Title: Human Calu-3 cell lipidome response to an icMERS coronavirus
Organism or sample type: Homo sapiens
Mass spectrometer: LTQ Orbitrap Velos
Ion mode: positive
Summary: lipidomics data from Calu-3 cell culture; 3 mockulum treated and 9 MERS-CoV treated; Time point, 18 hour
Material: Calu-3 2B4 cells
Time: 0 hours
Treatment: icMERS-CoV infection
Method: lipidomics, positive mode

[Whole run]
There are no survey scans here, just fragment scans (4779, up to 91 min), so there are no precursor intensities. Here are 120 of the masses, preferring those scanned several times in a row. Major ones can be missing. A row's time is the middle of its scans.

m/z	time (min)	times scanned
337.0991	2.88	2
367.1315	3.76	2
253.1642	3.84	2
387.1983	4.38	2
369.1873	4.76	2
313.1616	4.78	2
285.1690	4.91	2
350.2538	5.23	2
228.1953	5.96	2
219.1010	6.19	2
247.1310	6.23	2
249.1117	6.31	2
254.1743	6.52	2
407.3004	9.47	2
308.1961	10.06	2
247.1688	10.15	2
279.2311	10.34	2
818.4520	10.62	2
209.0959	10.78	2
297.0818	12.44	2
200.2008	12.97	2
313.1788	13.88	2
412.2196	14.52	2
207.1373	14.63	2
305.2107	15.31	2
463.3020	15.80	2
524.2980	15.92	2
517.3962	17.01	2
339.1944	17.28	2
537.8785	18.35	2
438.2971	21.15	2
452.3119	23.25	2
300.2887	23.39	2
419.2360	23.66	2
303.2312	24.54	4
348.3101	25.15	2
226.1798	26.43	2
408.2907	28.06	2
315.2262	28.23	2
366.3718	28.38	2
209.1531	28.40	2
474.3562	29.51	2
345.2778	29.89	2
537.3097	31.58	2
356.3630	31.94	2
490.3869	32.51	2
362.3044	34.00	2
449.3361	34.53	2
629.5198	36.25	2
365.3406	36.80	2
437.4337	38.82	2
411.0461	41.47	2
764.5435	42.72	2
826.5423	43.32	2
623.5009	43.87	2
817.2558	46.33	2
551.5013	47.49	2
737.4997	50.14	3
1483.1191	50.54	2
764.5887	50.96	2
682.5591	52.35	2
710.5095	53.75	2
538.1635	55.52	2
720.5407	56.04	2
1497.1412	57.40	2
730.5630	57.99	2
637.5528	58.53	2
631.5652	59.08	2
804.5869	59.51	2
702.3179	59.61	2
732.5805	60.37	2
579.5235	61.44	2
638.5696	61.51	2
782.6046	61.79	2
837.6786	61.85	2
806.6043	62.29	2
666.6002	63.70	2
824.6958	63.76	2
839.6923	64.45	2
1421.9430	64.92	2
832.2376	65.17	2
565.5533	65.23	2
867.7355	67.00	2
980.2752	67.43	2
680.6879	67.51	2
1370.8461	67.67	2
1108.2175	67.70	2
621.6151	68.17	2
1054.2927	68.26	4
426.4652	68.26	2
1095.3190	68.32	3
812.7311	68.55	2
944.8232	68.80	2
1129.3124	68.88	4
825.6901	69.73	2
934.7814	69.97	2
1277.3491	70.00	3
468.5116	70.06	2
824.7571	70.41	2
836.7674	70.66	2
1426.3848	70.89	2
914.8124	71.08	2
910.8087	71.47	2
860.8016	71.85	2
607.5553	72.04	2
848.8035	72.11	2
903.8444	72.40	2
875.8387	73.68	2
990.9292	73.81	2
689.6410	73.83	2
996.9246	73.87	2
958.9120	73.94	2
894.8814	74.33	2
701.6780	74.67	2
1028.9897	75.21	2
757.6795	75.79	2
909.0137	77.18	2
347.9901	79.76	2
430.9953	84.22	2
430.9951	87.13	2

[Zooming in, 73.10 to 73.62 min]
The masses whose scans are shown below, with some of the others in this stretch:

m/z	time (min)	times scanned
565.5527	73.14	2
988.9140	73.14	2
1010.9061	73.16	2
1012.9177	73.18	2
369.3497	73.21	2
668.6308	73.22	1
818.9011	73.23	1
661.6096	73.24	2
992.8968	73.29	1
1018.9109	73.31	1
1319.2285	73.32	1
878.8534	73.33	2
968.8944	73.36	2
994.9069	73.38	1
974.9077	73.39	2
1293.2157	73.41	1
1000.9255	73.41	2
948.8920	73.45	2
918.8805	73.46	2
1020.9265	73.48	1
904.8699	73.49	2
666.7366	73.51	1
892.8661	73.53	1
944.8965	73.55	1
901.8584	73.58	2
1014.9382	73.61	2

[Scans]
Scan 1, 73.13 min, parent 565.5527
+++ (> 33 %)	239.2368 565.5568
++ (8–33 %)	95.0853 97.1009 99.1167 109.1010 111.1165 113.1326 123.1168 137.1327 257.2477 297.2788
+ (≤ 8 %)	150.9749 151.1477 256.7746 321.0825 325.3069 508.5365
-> Tentative formulas, best first: C37H73O3+, score 0.77. The first would be C37H72O3 as [M+H]+. Under C37H73O3+: assigned ions: 297.2788 C19H37O2+, 257.2477 C16H33O2+, 239.2368 C16H31O+, 151.1477 C11H19+, 137.1327 C10H17+, 123.1168 C9H15+, 113.1326 C8H17+, 111.1165 C8H15+, 109.1010 C8H13+, 99.1167 C7H15+, 97.1009 C7H13+, 95.0853 C7H11+.

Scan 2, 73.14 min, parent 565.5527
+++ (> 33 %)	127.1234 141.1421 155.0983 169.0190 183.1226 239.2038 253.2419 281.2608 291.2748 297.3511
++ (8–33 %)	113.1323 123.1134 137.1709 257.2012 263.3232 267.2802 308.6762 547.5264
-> Small ions: 127.1234 C7H15N2+, 113.1323 C8H17+.

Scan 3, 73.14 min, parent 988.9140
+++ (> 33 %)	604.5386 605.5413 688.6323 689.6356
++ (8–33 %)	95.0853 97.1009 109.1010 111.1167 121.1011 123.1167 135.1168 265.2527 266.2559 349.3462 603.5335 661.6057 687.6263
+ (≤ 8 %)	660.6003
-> Tentative composition C63H120NO6+. What was isolated is the M+2 isotope of that ion.

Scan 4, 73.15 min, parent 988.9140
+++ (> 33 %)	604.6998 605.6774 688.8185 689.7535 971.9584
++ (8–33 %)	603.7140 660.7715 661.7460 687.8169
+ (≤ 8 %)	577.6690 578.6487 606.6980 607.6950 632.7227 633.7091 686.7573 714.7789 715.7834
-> Tentative composition C63H120NO6+. What was isolated is the M+2 isotope of that ion.

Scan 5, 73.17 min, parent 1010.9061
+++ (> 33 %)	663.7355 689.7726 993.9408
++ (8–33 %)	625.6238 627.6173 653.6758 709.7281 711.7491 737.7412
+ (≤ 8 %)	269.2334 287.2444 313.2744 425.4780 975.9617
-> Tentative composition C65H120NO6+.

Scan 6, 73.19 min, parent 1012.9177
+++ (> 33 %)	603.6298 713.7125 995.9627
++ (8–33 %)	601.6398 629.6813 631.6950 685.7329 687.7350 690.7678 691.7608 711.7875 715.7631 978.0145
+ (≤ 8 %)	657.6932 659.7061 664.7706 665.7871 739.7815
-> Tentative composition C65H120NO6+. What was isolated is the M+2 isotope of that ion.

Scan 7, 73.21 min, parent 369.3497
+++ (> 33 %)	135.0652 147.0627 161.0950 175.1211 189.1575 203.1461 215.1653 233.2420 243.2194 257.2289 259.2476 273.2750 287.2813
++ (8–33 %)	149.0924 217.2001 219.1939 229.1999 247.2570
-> Tentative composition C27H45+. A better scan would help confirm this. Some main peaks are unassigned, so the spectrum may be mixed.

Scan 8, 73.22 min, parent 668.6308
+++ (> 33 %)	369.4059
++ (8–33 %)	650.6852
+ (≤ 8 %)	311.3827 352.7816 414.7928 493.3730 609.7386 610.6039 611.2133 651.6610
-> Tentative composition C45H82NO2+. A better scan would help confirm this.

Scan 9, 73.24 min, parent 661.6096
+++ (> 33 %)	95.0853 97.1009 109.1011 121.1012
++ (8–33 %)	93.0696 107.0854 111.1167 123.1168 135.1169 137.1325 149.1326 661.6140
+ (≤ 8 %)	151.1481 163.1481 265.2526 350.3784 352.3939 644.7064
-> Tentative composition C43H81O4+. Estimated probability 0.56.
Peak formulas, by exact mass: 661.6140 C43H81O4+ (precursor); 265.2526 C18H33O+; 163.1481 C12H19+; 151.1481 C11H19+; 149.1326 C11H17+; 137.1325 C10H17+; 135.1169 C10H15+; 123.1168 C9H15+; 121.1012 C9H13+; 111.1167 C8H15+; 109.1011 C8H13+; 107.0854 C8H11+; 97.1009 C7H13+; 95.0853 C7H11+; 93.0696 C7H9+

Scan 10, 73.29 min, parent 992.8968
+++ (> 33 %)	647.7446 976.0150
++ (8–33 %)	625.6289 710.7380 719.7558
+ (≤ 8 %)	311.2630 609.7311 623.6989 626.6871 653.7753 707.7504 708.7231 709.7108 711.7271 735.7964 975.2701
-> Tentative composition C65H118NO5+.
Peak formulas, by exact mass: 735.7964 C50H103O2+; 710.7380 C46H96NO3+; 647.7446 C46H95+; 625.6289 C44H81O+

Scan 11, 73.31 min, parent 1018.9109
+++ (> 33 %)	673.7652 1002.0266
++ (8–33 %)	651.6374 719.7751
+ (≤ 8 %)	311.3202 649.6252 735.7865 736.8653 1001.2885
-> Tentative composition C67H120NO5+. A better scan would help confirm this.

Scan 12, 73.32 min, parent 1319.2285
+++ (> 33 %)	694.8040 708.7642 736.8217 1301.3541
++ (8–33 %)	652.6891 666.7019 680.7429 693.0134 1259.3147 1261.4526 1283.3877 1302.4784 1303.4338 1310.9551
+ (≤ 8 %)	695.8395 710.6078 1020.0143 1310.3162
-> Tentative composition C90H160NO4+. This ion alone may not settle the call. Some main peaks are unassigned, so the spectrum may be mixed.

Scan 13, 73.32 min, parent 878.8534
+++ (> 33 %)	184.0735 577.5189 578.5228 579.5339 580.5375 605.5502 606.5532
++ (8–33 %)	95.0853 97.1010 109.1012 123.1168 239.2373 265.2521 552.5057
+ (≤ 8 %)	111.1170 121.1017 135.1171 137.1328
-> Small ions: 137.1328 C10H17+, 135.1171 C10H15+, 123.1168 C9H15+, 121.1017 C9H13+, 111.1170 C8H15+, 109.1012 C8H13+, 97.1010 C7H13+, 95.0853 C7H11+.

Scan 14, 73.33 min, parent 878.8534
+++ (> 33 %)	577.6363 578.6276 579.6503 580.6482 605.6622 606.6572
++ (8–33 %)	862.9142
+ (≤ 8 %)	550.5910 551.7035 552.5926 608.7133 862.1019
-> Tentative composition C56H112NO5+. A better scan would help confirm this.

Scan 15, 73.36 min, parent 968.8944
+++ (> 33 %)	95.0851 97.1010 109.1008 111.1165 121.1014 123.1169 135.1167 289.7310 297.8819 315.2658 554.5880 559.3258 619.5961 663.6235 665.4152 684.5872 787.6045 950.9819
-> Tentative composition C63H118NO5+. A better scan would help confirm this.

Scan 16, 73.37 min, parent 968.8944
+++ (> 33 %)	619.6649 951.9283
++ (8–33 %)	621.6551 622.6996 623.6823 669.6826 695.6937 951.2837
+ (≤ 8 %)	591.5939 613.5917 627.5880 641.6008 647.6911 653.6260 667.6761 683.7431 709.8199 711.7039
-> Tentative composition C63H118NO5+. A better scan would help confirm this.

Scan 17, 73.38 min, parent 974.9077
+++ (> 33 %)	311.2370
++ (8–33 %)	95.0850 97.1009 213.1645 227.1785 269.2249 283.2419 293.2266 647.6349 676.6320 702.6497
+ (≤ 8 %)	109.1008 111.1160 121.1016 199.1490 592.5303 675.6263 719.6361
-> Tentative composition C62H120NO6+. Estimated probability 0.51.
Peak formulas, by exact mass: 675.6263 C44H83O4+; 647.6349 C43H83O3+; 592.5303 C37H70NO4+; 311.2370 C22H31O+; 293.2266 C22H29+; 283.2419 C21H31+; 227.1785 C17H23+; 213.1645 C16H21+; 199.1490 C15H19+; 121.1016 C9H13+; 111.1160 C8H15+; 109.1008 C8H13+; 97.1009 C7H13+; 95.0850 C7H11+

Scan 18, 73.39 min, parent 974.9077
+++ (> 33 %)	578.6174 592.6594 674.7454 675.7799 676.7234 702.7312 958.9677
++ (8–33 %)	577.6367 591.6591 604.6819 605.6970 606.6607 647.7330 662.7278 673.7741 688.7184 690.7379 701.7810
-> Tentative composition C62H120NO6+.

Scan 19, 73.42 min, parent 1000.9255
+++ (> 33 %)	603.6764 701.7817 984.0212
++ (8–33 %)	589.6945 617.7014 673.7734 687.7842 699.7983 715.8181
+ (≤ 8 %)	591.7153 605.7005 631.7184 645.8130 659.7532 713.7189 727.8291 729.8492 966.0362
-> Ion formula C64H122NO6+; adduct and structure open. A better scan would help confirm this.

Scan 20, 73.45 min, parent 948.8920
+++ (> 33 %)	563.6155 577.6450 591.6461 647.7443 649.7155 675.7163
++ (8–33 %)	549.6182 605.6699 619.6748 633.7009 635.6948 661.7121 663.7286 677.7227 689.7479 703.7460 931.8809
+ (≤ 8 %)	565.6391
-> Tentative composition C60H118NO6+.

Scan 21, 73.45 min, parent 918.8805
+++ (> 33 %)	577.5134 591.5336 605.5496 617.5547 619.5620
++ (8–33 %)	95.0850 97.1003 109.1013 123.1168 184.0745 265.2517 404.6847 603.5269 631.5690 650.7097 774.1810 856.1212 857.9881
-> Tentative composition C59H116NO5+.

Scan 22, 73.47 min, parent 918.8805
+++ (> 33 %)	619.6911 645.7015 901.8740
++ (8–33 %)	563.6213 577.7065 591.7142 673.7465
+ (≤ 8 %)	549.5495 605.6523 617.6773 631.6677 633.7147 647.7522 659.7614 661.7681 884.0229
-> Tentative composition C59H116NO5+. A better scan would help confirm this.

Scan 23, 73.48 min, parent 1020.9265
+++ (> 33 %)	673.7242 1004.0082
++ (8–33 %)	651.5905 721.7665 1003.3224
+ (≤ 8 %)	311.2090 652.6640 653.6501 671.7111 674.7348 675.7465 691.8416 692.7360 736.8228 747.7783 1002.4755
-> Tentative composition C67H122NO5+. A better scan would help confirm this.

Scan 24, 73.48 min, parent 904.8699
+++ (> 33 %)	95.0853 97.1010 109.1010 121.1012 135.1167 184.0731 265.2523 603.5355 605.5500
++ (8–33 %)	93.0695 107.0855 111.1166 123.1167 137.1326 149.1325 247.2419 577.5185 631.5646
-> Small ions: 149.1325 C11H17+, 137.1326 C10H17+, 135.1167 C10H15+, 123.1167 C9H15+, 121.1012 C9H13+, 111.1166 C8H15+, 109.1010 C8H13+, 107.0855 C8H11+, 97.1010 C7H13+, 95.0853 C7H11+, 93.0695 C7H9+.

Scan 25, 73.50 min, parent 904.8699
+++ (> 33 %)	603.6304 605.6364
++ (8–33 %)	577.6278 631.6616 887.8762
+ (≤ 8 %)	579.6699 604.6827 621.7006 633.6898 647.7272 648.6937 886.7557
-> Tentative composition C58H114NO5+. A better scan would help confirm this.

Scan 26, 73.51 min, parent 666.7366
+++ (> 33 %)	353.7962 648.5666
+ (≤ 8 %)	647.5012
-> Reads as inorganic or metal-containing ion. Estimated probability 0.65.

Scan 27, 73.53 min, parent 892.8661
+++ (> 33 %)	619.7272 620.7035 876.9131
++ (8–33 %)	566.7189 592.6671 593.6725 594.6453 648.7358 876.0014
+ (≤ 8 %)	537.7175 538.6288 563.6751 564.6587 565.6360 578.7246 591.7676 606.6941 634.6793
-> Tentative composition C57H114NO5+.

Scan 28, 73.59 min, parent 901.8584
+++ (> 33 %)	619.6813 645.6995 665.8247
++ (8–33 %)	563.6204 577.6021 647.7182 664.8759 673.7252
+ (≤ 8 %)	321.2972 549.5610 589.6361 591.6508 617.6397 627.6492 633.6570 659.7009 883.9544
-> Ion formula C59H113O5+; adduct and structure open. A better scan would help confirm this. Some main peaks are unassigned, so the spectrum may be mixed.

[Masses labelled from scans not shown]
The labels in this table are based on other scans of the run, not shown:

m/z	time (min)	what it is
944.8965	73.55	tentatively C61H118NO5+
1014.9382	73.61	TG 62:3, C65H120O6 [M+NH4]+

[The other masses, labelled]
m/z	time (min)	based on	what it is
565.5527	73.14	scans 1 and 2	unassigned
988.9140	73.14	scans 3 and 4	perhaps an isotope peak of C63H120NO6+
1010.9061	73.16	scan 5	tentatively C65H120NO6+
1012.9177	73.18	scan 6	perhaps an isotope peak of C65H120NO6+
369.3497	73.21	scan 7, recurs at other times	tentatively C27H45+ (the spectrum may be mixed) (perhaps background, or a peak's tail)
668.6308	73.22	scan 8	tentatively C45H82NO2+
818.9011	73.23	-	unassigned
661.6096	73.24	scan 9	tentatively C43H81O4+
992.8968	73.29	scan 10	tentatively C65H118NO5+
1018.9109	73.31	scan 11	tentatively C67H120NO5+
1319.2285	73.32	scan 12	tentatively C90H160NO4+ (the spectrum may be mixed)
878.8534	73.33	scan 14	tentatively C56H112NO5+
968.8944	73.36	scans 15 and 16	tentatively C63H118NO5+
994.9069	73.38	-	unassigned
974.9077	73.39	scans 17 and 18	tentatively C62H120NO6+
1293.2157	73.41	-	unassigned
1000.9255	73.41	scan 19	probably C64H122NO6+
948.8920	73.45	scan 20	tentatively C60H118NO6+
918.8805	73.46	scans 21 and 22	tentatively C59H116NO5+
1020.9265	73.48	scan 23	tentatively C67H122NO5+
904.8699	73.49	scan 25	tentatively C58H114NO5+
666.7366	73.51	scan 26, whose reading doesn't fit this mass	unassigned
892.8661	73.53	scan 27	tentatively C57H114NO5+
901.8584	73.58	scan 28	probably C59H113O5+ (the spectrum may be mixed)